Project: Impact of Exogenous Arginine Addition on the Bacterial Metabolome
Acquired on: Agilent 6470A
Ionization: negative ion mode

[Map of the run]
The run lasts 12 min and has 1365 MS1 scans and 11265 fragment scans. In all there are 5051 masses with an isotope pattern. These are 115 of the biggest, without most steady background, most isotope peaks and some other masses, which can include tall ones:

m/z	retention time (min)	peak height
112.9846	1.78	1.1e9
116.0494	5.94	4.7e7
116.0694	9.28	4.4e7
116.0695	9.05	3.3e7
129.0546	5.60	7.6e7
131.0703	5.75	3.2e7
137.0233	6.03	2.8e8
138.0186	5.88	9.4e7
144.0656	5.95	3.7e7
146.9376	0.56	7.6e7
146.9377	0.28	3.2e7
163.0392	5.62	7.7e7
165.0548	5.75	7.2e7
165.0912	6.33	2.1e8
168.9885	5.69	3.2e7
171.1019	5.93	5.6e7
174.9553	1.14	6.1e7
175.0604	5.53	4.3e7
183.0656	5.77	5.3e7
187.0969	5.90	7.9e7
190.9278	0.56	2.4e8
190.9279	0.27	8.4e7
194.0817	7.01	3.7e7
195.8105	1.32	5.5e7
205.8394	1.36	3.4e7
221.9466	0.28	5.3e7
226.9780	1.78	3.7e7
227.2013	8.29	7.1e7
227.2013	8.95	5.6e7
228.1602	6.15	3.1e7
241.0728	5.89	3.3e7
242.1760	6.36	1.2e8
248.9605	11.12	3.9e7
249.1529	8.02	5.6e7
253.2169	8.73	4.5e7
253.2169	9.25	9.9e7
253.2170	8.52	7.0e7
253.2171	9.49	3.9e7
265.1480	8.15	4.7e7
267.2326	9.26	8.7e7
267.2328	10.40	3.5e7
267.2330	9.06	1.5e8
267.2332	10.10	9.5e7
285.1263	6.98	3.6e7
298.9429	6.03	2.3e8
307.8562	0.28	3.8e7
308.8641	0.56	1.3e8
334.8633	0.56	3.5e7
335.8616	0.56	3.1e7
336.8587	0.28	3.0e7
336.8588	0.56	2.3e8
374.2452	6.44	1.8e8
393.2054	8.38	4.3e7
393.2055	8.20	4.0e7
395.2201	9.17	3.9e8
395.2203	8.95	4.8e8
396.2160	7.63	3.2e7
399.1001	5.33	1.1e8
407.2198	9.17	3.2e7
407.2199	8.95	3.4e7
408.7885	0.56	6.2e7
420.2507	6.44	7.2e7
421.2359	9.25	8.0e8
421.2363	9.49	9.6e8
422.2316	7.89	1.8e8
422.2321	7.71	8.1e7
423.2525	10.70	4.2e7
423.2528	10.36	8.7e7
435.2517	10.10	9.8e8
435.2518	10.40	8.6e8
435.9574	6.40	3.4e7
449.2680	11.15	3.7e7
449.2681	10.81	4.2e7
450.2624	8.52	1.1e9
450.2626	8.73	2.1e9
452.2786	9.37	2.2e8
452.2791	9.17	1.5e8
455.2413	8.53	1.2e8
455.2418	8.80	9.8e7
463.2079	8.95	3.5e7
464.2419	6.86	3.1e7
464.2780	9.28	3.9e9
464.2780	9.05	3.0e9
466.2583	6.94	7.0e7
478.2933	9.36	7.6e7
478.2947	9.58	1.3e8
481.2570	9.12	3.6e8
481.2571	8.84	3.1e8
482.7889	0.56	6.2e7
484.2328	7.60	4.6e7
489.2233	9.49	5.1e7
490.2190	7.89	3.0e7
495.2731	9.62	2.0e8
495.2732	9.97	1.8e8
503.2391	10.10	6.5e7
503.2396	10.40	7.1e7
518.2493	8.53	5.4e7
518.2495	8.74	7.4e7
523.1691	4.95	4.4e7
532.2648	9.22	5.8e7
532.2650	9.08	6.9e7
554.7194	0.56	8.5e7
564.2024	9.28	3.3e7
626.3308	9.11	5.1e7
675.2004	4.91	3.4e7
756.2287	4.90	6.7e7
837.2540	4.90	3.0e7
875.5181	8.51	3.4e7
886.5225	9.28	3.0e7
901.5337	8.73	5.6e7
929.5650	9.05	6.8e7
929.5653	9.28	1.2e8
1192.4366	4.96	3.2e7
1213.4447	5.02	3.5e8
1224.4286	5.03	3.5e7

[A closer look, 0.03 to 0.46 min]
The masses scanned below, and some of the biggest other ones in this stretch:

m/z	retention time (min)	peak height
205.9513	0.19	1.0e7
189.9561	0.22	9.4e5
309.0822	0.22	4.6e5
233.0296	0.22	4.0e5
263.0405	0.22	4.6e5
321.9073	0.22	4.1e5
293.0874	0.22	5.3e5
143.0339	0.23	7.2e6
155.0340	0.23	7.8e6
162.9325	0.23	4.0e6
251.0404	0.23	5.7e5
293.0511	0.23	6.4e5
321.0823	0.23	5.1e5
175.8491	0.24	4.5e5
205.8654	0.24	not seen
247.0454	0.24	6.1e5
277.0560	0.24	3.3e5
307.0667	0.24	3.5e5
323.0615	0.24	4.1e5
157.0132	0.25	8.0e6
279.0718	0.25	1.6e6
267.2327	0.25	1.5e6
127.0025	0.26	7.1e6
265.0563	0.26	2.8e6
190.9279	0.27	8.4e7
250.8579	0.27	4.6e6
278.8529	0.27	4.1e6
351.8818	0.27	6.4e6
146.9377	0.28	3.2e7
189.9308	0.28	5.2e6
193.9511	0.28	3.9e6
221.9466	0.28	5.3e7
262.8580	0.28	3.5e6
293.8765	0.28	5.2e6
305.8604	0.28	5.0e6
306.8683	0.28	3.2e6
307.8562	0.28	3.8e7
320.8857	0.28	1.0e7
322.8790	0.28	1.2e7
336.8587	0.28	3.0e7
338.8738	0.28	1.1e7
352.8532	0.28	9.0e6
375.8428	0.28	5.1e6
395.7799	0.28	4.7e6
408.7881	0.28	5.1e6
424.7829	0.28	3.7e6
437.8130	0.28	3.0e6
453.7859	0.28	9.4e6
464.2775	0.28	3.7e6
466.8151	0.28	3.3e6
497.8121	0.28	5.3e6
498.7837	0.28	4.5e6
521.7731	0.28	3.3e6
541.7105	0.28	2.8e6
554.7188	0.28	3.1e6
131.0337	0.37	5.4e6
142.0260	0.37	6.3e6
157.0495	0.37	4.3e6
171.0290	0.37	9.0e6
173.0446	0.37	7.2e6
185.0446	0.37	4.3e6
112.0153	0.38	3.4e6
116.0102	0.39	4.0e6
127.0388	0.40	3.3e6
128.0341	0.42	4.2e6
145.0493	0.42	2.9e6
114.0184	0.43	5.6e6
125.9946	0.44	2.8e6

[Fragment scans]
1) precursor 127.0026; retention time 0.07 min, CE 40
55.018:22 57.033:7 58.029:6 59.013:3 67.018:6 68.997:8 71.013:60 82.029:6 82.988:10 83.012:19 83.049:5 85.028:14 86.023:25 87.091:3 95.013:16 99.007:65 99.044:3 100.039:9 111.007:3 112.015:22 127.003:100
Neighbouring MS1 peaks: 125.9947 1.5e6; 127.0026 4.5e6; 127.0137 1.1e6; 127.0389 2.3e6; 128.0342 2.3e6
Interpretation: Neutral losses: CO to 99.007, CO2 to 83.012. Likely formula C5H4O4 ([M-H]-, ion C5H3O4-). (p = 0.81)

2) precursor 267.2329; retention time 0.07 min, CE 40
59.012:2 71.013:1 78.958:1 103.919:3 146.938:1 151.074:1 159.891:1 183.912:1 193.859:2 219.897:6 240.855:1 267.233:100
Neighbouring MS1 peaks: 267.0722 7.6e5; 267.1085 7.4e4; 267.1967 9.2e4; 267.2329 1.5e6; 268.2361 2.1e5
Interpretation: The ion is C17H31O2-. May be an in-source fragment.

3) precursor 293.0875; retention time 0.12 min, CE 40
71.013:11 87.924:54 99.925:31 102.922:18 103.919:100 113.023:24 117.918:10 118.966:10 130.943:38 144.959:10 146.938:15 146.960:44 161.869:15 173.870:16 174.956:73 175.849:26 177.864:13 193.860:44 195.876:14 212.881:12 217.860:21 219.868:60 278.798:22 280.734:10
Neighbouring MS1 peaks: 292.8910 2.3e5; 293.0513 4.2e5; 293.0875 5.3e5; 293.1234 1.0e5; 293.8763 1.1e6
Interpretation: Formula: undetermined. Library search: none. The spectrum may be mixed.

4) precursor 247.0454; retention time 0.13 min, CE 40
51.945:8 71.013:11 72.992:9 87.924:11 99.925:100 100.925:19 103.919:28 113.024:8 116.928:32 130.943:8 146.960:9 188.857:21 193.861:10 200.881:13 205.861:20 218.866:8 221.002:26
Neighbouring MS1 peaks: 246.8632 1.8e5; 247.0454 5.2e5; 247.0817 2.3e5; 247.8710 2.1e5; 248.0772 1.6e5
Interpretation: Likely inorganic or metal-containing ion. (p = 0.80) The spectrum may be mixed.

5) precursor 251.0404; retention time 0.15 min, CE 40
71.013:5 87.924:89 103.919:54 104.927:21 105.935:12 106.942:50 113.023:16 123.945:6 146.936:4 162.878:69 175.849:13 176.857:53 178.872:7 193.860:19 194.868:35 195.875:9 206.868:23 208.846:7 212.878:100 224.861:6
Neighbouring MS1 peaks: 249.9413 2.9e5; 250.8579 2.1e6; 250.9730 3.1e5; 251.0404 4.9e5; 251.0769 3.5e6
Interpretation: Likely inorganic or metal-containing ion. (p = 0.80) The spectrum may be mixed.

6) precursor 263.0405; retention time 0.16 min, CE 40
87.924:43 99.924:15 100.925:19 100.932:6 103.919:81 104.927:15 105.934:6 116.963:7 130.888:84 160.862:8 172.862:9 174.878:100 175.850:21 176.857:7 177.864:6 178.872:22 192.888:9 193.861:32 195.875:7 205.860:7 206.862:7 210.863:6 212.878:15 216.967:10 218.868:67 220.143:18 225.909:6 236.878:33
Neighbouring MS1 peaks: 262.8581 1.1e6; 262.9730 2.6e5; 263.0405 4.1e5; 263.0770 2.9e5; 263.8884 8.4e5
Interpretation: Likely inorganic or metal-containing ion. (p = 0.80) The spectrum may be mixed.

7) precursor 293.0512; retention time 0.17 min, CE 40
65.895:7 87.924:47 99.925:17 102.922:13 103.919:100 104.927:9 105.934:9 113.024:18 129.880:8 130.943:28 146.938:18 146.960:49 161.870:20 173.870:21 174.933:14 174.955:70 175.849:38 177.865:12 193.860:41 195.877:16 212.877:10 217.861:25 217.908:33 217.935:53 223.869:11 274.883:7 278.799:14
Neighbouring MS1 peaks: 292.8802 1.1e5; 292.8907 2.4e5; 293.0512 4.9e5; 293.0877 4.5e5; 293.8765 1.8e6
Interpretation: Likely inorganic or metal-containing ion. (p = 0.80) The spectrum may be mixed.

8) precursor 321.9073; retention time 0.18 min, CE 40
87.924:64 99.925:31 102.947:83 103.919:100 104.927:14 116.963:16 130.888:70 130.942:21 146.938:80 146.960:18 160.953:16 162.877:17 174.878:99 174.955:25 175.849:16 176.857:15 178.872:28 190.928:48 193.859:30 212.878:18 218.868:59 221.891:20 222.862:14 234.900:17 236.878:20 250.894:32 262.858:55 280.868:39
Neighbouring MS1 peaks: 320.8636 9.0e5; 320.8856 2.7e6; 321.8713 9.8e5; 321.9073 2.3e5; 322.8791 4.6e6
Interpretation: Likely inorganic or metal-containing ion. (p = 0.80) The spectrum may be mixed.

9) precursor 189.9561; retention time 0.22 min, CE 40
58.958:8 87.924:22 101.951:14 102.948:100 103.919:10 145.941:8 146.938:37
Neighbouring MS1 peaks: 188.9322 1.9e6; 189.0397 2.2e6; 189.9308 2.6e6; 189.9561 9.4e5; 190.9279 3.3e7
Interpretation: Likely inorganic or metal-containing ion. (p = 0.80) The spectrum may be mixed.

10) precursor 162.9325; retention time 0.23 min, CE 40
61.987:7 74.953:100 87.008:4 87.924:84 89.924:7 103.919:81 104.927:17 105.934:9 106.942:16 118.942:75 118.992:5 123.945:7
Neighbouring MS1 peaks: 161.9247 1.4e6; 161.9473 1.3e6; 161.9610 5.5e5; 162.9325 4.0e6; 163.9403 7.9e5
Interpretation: Likely inorganic or metal-containing ion. (p = 0.80)

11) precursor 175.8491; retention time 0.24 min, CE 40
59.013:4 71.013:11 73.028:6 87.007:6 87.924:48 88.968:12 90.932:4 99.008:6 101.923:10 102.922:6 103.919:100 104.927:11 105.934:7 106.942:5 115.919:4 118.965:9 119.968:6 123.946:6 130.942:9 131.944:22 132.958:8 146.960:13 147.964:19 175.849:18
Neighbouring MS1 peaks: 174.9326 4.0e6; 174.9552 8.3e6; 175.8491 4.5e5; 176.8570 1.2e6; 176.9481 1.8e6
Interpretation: Likely inorganic or metal-containing ion. (p = 0.80) The spectrum may be mixed.

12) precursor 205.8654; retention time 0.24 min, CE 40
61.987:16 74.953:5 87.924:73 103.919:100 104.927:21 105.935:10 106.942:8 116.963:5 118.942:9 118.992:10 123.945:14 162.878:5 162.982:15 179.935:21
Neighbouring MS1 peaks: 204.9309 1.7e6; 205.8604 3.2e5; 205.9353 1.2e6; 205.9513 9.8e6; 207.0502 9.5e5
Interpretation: Likely inorganic or metal-containing ion. (p = 0.80)

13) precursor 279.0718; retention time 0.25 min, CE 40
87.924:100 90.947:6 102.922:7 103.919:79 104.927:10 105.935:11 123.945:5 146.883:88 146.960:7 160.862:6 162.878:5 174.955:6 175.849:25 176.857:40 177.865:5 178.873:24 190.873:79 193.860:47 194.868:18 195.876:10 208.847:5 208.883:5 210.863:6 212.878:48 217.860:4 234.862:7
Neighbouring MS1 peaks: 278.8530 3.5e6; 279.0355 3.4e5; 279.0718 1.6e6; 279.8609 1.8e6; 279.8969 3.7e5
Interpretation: Likely inorganic or metal-containing ion. (p = 0.80) The spectrum may be mixed.

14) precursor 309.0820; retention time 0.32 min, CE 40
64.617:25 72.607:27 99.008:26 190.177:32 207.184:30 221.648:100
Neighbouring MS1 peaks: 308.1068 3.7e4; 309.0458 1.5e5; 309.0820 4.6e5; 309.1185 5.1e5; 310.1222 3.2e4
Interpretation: Best ion formula, uncertain: C11H17O10-. Another ion of the same compound would help confirm this. Some main peaks are unassigned, so the spectrum may be mixed. The spectrum may be mixed.

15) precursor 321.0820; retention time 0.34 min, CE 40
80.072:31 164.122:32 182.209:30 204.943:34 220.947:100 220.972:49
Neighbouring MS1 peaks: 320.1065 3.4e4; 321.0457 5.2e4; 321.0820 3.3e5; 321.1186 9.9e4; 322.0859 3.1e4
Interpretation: The ion is C12H17O10-. Another ion of the same compound would help confirm this. Some main peaks are unassigned, so the spectrum may be mixed.

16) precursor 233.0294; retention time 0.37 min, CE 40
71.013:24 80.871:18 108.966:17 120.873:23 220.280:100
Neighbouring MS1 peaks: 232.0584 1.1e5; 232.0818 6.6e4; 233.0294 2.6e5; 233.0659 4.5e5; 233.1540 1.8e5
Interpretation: Best ion formula, uncertain: C8H9O8-. Another ion of the same compound would help confirm this. The spectrum may be mixed.

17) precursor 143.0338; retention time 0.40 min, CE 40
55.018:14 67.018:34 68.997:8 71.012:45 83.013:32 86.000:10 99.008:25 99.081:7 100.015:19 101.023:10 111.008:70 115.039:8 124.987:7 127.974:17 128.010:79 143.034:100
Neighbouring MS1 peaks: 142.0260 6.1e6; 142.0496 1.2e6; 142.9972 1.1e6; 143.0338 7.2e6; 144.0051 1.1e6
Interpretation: The ion is C6H7O4-. (p = 0.91)

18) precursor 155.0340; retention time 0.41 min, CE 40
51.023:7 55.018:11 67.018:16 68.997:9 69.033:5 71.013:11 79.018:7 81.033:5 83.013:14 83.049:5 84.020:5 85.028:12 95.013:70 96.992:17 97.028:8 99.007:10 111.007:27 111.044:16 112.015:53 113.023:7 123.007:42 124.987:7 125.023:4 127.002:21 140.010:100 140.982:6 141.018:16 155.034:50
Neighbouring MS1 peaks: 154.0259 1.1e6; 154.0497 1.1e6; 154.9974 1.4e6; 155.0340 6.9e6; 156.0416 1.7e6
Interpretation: The ion is C7H7O4-. (p = 0.92)

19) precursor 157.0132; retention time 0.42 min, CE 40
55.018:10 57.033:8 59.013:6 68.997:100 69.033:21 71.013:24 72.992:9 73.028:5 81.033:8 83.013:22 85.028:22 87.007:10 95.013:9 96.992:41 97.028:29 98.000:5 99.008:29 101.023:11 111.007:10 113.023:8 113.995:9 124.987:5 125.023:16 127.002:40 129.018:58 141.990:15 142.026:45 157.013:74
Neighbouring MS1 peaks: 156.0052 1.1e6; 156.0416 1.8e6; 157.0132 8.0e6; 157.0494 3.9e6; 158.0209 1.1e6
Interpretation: The ion is C6H5O5-. (p = 0.91)

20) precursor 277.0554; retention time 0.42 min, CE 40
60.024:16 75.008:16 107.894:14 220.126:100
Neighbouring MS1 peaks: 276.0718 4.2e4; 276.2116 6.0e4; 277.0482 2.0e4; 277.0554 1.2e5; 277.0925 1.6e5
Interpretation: Best ion formula, uncertain: C10H13O9-. Another ion of the same compound would help confirm this. Some main peaks are unassigned, so the spectrum may be mixed. The spectrum may be mixed.

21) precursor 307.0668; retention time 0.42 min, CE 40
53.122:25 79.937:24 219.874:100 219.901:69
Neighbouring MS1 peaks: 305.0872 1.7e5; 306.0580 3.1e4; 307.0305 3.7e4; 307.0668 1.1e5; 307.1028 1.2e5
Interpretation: Best ion formula, uncertain: C11H15O10-. Another ion of the same compound would help confirm this. Some main peaks are unassigned, so the spectrum may be mixed. The spectrum may be mixed.

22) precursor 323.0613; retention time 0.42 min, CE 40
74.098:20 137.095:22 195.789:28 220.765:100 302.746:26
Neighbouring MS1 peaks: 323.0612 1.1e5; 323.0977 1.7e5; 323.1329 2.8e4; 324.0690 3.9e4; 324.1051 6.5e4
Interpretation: Likely inorganic or metal-containing ion. (p = 0.65) The spectrum may be mixed.

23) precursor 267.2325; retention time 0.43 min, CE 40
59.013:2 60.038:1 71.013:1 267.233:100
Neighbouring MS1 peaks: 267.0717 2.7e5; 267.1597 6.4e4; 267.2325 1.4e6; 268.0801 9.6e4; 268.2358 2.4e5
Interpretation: Fragment formulas: 71.013 C3H3O2-, 59.013 C2H3O2-. The ion is C17H31O2-. (p = 0.92)

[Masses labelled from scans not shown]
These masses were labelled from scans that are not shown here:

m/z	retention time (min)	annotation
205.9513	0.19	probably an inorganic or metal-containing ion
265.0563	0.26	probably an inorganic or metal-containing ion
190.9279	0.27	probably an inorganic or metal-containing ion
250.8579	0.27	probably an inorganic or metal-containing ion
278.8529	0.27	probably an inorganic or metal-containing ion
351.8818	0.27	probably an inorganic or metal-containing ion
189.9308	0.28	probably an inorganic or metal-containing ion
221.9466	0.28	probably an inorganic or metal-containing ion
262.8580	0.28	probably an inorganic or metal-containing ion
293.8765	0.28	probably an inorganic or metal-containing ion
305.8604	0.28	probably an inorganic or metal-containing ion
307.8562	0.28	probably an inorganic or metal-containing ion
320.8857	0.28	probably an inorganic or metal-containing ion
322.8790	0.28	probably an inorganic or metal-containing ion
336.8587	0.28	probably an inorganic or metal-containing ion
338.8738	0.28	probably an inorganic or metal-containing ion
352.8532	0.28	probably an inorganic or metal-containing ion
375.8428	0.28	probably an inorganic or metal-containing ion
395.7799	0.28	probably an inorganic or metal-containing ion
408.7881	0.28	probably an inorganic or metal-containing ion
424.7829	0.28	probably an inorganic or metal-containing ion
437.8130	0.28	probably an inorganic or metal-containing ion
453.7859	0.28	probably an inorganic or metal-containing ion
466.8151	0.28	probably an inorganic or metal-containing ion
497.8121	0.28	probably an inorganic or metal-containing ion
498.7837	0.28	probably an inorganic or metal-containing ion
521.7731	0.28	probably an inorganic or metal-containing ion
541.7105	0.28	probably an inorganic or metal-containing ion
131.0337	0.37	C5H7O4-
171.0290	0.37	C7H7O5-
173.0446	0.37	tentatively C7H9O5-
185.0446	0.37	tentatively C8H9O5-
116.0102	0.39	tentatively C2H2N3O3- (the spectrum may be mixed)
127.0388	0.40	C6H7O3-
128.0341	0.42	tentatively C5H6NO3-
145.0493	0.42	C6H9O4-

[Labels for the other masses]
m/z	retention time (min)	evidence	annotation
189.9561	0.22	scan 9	probably an inorganic or metal-containing ion
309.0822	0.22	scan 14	tentatively C11H17O10- (the spectrum may be mixed)
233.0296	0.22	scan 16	tentatively C8H9O8- (the spectrum may be mixed)
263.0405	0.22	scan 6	probably an inorganic or metal-containing ion
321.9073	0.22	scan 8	probably an inorganic or metal-containing ion
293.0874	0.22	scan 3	unknown
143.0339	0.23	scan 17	C6H7O4-
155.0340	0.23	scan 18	C7H7O4-
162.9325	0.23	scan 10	probably an inorganic or metal-containing ion
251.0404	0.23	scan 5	probably an inorganic or metal-containing ion
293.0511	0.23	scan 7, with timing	probably [M+HCOO]- of the molecule that gives 307.0667 (tentatively C9H12O8)
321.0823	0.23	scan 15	probably C12H17O10- (the spectrum may be mixed)
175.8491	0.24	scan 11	probably an inorganic or metal-containing ion
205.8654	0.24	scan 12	probably an inorganic or metal-containing ion (not in the survey scan, so doubtful)
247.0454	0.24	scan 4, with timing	probably [M-H]- of the molecule that gives 307.0667 (tentatively C9H12O8)
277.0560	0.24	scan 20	tentatively C10H13O9- (the spectrum may be mixed)
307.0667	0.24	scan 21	tentatively C11H15O10- (the spectrum may be mixed), which with 247.0454 and 293.0511 fits [M+CH3COO]- of C9H12O8
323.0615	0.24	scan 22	probably an inorganic or metal-containing ion
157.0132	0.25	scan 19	C6H5O5-
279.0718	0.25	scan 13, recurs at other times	probably an inorganic or metal-containing ion (perhaps background, or a peak's tail)
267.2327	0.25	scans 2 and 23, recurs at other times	probably C17H31O2- (perhaps background, or a peak's tail)
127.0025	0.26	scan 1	probably C5H4O4 [M-H]-
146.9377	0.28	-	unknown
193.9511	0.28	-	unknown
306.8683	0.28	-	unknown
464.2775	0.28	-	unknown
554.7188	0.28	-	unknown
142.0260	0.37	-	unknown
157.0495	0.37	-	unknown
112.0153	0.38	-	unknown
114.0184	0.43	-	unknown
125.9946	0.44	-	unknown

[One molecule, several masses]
- At 0.24 min, 3 masses probably come from one molecule, C9H12O8: 307.0667 [M+CH3COO]-, 247.0454 [M-H]- and 293.0511 [M+HCOO]-.